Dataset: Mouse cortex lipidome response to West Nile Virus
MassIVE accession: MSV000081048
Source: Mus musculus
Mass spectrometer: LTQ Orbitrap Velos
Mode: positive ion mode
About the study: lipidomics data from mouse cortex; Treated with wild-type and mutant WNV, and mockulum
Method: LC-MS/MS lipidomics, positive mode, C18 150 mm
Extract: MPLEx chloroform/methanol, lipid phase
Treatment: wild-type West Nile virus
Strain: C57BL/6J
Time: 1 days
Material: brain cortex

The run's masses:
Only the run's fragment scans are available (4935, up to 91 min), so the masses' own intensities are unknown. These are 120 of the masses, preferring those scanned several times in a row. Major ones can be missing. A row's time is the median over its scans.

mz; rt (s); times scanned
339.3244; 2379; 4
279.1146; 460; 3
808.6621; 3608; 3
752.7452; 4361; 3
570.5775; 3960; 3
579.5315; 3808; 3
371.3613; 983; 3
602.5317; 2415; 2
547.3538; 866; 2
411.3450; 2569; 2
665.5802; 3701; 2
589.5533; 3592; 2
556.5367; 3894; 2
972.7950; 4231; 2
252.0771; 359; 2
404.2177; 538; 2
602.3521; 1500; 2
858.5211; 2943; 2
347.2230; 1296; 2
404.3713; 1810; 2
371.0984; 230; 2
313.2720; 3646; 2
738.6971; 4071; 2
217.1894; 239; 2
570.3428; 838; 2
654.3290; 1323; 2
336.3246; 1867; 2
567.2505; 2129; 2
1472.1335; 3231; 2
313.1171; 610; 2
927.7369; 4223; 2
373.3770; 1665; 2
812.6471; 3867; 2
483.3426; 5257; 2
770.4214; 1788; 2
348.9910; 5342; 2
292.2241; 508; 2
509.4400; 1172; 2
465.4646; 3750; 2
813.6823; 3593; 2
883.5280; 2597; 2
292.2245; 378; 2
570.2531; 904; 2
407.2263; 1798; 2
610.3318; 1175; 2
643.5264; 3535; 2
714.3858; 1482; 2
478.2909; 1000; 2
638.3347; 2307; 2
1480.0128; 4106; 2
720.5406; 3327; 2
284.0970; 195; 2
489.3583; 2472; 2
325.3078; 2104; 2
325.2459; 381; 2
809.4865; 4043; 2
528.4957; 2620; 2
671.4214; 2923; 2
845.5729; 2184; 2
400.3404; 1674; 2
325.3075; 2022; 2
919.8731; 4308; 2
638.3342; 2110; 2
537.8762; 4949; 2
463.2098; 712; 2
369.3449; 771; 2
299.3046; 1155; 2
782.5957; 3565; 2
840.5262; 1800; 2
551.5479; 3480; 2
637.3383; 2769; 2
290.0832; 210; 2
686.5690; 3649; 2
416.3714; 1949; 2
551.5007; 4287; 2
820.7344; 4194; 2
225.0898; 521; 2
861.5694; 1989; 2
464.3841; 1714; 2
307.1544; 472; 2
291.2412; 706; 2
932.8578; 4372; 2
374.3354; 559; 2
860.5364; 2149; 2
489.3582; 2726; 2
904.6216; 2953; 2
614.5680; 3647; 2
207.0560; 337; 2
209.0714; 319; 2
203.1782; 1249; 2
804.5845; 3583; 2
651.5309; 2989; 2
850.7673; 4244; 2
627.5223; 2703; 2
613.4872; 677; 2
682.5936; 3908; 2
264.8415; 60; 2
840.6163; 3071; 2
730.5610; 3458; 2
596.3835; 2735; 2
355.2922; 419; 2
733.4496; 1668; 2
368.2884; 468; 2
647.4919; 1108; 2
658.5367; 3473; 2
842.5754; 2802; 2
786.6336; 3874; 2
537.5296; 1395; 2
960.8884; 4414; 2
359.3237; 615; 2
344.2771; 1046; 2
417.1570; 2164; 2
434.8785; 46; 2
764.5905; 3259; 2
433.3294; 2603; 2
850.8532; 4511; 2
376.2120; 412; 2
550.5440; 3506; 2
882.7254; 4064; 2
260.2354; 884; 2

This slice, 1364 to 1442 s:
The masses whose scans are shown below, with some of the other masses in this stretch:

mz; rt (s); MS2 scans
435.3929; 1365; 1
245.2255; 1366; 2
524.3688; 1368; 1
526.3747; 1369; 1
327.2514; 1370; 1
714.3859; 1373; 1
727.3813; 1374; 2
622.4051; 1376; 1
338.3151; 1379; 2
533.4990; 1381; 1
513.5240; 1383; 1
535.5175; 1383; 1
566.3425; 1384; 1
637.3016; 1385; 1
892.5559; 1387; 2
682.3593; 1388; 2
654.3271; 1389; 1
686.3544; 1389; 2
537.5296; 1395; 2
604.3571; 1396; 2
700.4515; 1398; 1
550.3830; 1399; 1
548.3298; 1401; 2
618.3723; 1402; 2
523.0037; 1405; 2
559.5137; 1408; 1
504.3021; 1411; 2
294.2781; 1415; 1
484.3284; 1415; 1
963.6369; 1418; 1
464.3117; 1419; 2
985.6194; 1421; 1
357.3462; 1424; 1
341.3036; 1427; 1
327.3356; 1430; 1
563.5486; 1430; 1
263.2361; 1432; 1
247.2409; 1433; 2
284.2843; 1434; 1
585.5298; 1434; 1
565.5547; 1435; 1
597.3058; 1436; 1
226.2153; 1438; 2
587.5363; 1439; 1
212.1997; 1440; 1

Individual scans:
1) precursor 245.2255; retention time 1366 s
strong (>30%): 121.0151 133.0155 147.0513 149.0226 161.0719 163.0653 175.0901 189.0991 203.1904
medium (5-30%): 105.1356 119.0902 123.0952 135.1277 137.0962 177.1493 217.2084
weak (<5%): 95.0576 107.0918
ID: Ion formula C18H29+; adduct and structure open. This scan alone may not settle the call. Some main peaks are unassigned, so the spectrum may be mixed.

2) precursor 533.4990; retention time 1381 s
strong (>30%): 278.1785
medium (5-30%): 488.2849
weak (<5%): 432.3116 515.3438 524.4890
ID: Candidate ion formulas, none certain: C34H65N2O2+, score 0.27.

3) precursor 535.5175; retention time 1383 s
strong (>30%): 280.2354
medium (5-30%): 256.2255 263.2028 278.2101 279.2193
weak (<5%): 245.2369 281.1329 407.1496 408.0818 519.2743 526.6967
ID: Ion formula C34H67N2O2+; adduct and structure open. This scan alone may not settle the call. Some main peaks are unassigned, so the spectrum may be mixed.

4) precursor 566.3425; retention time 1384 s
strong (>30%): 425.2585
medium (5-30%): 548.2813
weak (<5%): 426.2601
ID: Ion formula C27H53NO9P+; adduct and structure open. This scan alone may not settle the call.

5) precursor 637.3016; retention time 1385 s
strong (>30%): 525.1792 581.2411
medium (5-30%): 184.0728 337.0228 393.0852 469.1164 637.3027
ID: Losses from the precursor: C4H8 to 581.2411. Candidate ion formulas, none certain: C27H50NaO15+, score 0.68. Top candidate: [M+Na]+ of C27H50O15. Under C27H50NaO15+: peaks explained: 581.2411 C23H42NaO15+, 525.1792 C19H34NaO15+, 469.1164 C15H26NaO15+, 393.0852 C11H21O15+.

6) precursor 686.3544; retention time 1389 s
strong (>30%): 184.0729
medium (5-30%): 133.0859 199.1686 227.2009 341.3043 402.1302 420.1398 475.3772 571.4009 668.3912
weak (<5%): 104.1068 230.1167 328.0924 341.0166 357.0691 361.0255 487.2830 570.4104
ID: Fragments with one fitting formula: 133.0859 C6H13O3+. Candidate ion formulas, none certain: C34H58NO9P2+, score 0.09.

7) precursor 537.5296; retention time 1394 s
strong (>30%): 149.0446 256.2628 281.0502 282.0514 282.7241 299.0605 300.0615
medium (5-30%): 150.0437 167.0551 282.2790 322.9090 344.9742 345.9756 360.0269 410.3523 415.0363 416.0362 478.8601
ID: No annotation.

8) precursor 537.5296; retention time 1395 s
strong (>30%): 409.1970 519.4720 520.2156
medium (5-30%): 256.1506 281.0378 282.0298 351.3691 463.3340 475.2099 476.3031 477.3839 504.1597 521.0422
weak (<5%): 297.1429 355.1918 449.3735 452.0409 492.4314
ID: Best ion formula, uncertain: C34H69N2O2+. This scan alone may not settle the call. Some main peaks are unassigned, so the spectrum may be mixed.

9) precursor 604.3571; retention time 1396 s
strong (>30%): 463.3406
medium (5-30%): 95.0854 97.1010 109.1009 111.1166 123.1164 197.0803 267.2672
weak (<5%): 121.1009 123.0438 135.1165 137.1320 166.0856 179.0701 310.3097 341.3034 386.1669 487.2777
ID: Best ion formula, uncertain: C30H55NO9P+.
Fragment ions:
95.0854 = C7H11+
97.1010 = C7H13+
109.1009 = C8H13+
111.1166 = C8H15+
123.0438 = C7H7O2+
123.1164 = C9H15+
166.0856 = C9H12NO2+
197.0803 = C10H13O4+
267.2672 = C18H35O+
463.3406 = C28H47O5+ (C2H8NO4P lost)

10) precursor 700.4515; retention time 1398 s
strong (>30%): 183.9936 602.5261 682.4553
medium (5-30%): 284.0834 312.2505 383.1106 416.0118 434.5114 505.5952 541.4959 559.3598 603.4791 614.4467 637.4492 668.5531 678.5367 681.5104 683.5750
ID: Best ion formula, uncertain: C37H67NO9P+. This scan alone may not settle the call.

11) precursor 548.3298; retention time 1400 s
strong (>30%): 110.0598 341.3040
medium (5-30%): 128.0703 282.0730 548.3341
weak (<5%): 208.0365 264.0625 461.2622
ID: Candidate ion formulas, none certain: C25H52NNaO8P+, score 0.56; C29H46N3O7+, score 0.11. Top candidate: [M+Na]+ of C25H52NO8P. Under C25H52NNaO8P+: assigned ions: 341.3040 C21H41O3+, 128.0703 C6H10NO2+, 110.0598 C6H8NO+.

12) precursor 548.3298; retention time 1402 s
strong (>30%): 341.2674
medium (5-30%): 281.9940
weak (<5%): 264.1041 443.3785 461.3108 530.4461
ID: Candidate ion formulas, none certain: C25H52NNaO8P+, score 0.65. Top candidate: [M+Na]+ of C25H52NO8P.

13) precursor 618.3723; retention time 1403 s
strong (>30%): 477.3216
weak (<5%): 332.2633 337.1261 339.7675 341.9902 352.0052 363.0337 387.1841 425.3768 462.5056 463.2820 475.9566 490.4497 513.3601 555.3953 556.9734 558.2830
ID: Ion formula C31H57NO9P+; adduct and structure open. Likely class: Glycerophospholipids. This scan alone may not settle the call.
Fragment ions:
477.3216 = C28H45O6+

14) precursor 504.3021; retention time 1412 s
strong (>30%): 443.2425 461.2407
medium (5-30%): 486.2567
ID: Ion formula C23H48NNaO7P+; adduct and structure open. This scan alone may not settle the call. Some main peaks are unassigned, so the spectrum may be mixed.

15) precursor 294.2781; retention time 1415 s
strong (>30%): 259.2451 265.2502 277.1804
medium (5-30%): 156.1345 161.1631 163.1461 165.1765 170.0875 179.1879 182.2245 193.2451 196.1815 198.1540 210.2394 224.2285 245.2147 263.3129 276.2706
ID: Best ion formula, uncertain: C19H36NO+.

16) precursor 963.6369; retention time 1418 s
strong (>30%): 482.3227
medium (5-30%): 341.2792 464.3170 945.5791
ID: Ion formula C46H97N2O14P2+; adduct and structure open. This scan alone may not settle the call.
Fragment ions:
341.2792 = C19H37N2O3+
482.3227 = C23H49NO7P+

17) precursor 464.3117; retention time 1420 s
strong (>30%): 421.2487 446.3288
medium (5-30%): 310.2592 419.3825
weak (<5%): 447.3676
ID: Ion formula C23H47NO6P+; adduct and structure open. This scan alone may not settle the call. Some main peaks are unassigned, so the spectrum may be mixed.

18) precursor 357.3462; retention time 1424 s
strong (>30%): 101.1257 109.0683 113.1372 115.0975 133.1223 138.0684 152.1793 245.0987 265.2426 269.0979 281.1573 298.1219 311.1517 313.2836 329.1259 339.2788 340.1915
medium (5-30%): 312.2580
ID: Fragments with one fitting formula: 133.1223 C7H17O2+, 115.0975 C4H11N4+.

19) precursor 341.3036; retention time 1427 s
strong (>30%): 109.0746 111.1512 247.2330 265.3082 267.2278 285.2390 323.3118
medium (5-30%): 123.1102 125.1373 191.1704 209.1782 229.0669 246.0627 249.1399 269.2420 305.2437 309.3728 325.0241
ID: Ion formula C21H41O3+; adduct and structure open. This scan alone may not settle the call.

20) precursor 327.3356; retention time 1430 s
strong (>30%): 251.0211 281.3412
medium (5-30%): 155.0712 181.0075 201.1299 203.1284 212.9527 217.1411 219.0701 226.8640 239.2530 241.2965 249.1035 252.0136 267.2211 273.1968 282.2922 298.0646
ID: Ion formula C20H43N2O+; adduct and structure open. This scan alone may not settle the call. Some main peaks are unassigned, so the spectrum may be mixed.

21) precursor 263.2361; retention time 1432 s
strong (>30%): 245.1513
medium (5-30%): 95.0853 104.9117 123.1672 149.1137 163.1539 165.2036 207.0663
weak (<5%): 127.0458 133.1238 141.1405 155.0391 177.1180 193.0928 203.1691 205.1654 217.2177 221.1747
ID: Best ion formula, uncertain: C18H31O+. This scan alone may not settle the call. Some main peaks are unassigned, so the spectrum may be mixed.

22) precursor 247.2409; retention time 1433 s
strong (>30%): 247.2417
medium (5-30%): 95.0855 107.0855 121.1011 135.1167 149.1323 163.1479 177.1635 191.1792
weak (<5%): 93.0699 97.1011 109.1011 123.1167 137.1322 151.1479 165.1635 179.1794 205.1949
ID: Ion formula C18H31+; adduct and structure open.
Fragment ions:
93.0699 = C7H9+ (C11H22 lost)
95.0855 = C7H11+ (C11H20 lost)
97.1011 = C7H13+ (C11H18 lost)
107.0855 = C8H11+ (C10H20 lost)
109.1011 = C8H13+ (C10H18 lost)
121.1011 = C9H13+ (C9H18 lost)
123.1167 = C9H15+ (C9H16 lost)
135.1167 = C10H15+ (C8H16 lost)
137.1322 = C10H17+ (C8H14 lost)
149.1323 = C11H17+ (C7H14 lost)
151.1479 = C11H19+ (C7H12 lost)
163.1479 = C12H19+ (C6H12 lost)
165.1635 = C12H21+ (C6H10 lost)
177.1635 = C13H21+ (C5H10 lost)
179.1794 = C13H23+ (C5H8 lost)
191.1792 = C14H23+ (C4H8 lost)
205.1949 = C15H25+ (C3H6 lost)
247.2417 = precursor

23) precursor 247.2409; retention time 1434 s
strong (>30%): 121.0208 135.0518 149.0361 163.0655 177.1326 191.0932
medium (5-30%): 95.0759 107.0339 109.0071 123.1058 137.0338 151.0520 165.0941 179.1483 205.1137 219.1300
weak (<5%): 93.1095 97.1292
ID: Ion formula C18H31+; adduct and structure open. This scan alone may not settle the call. Some main peaks are unassigned, so the spectrum may be mixed.

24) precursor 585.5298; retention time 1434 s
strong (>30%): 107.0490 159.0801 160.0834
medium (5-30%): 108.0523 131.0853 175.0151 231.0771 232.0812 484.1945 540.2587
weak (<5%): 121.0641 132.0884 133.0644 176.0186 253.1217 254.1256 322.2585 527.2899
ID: Ion formula C36H70N2NaO2+; adduct and structure open. Another ion of the same compound would help confirm this.
Fragment ions:
107.0490 = C7H7O+
131.0853 = C10H11+
159.0801 = C11H11O+

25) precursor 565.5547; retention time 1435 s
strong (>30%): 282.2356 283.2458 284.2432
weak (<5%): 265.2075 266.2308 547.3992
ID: Best ion formula, uncertain: C36H71N2O2+. What was isolated is the M+2 isotope of that ion.

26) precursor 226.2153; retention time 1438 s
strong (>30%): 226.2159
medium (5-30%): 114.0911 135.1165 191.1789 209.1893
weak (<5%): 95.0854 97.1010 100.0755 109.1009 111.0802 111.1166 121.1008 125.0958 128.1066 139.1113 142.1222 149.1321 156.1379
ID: Ion formula C14H28NO+; adduct and structure open. Likely class: Fatty Acyls.
Fragment ions:
95.0854 = C7H11+ (C7H17NO lost)
97.1010 = C7H13+ (C7H15NO lost)
100.0755 = C5H10NO+ (C9H18 lost)
109.1009 = C8H13+ (C6H15NO lost)
111.0802 = C7H11O+ (C7H17N lost)
111.1166 = C8H15+ (C6H13NO lost)
114.0911 = C6H12NO+ (C8H16 lost)
121.1008 = C9H13+
125.0958 = C8H13O+ (C6H15N lost)
128.1066 = C7H14NO+ (C7H14 lost)
139.1113 = C9H15O+ (C5H13N lost)
142.1222 = C8H16NO+ (C6H12 lost)
149.1321 = C11H17+
156.1379 = C9H18NO+ (C5H10 lost)
191.1789 = C14H23+ (H2O + NH3 lost)
209.1893 = C14H25O+ (NH3 lost)
226.2159 = precursor

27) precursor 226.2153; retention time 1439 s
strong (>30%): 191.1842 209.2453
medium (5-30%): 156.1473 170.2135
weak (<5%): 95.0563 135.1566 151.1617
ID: Ion formula C14H28NO+; adduct and structure open. This scan alone may not settle the call. Some main peaks are unassigned, so the spectrum may be mixed.

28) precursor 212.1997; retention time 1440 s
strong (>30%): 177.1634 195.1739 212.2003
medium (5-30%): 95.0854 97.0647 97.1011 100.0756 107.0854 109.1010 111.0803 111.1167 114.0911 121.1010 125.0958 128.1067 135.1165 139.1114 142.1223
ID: Ion formula C13H26NO+; adduct and structure open.
Fragment ions:
95.0854 = C7H11+ (C6H15NO lost)
97.0647 = C6H9O+ (C7H17N lost)
97.1011 = C7H13+ (C6H13NO lost)
100.0756 = C5H10NO+ (C8H16 lost)
107.0854 = C8H11+
109.1010 = C8H13+ (C5H13NO lost)
111.0803 = C7H11O+ (C6H15N lost)
111.1167 = C8H15+ (C5H11NO lost)
114.0911 = C6H12NO+ (C7H14 lost)
125.0958 = C8H13O+ (C5H13N lost)
128.1067 = C7H14NO+ (C6H12 lost)
135.1165 = C10H15+
139.1114 = C9H15O+ (C4H11N lost)
142.1223 = C8H16NO+ (C5H10 lost)
177.1634 = C13H21+ (H2O + NH3 lost)
195.1739 = C13H23O+ (NH3 lost)
212.2003 = precursor

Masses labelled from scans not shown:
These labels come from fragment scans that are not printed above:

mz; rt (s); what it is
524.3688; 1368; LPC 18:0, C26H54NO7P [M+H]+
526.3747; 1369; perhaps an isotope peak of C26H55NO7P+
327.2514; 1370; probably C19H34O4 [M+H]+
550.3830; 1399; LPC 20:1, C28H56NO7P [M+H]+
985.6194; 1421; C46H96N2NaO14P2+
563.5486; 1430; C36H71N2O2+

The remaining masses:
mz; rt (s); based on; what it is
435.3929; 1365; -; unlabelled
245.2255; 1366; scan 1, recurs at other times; probably C18H29+ (the spectrum may be mixed) (perhaps background, or a peak's tail)
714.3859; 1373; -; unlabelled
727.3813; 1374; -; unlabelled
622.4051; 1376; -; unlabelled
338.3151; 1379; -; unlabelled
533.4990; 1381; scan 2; unlabelled
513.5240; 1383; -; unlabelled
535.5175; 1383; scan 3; probably C34H67N2O2+ (the spectrum may be mixed)
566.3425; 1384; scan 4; probably C27H53NO9P+
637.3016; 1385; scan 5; unlabelled
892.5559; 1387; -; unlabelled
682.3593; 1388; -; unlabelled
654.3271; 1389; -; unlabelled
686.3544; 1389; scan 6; unlabelled
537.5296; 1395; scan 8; tentatively C34H69N2O2+ (the spectrum may be mixed)
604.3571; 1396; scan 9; tentatively C30H55NO9P+
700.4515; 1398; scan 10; tentatively C37H67NO9P+
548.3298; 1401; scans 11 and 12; unlabelled
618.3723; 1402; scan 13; probably C31H57NO9P+
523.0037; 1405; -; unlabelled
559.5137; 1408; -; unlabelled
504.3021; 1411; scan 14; probably C23H48NNaO7P+ (the spectrum may be mixed)
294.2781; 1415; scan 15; tentatively C19H36NO+
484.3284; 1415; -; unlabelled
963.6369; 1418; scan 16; probably C46H97N2O14P2+
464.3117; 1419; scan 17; probably C23H47NO6P+ (the spectrum may be mixed)
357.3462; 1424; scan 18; unlabelled
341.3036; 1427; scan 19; probably C21H41O3+
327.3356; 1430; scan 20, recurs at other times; probably C20H43N2O+ (the spectrum may be mixed) (perhaps background, or a peak's tail)
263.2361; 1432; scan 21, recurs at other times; tentatively C18H31O+ (the spectrum may be mixed) (perhaps background, or a peak's tail)
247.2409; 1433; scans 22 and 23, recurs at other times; C18H31+ (perhaps background, or a peak's tail)
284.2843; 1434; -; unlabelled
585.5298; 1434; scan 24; probably C36H70N2NaO2+
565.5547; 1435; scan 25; perhaps an isotope peak of C36H71N2O2+
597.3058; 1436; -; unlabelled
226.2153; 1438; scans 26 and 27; C14H28NO+
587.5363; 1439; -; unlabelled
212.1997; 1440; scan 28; C13H26NO+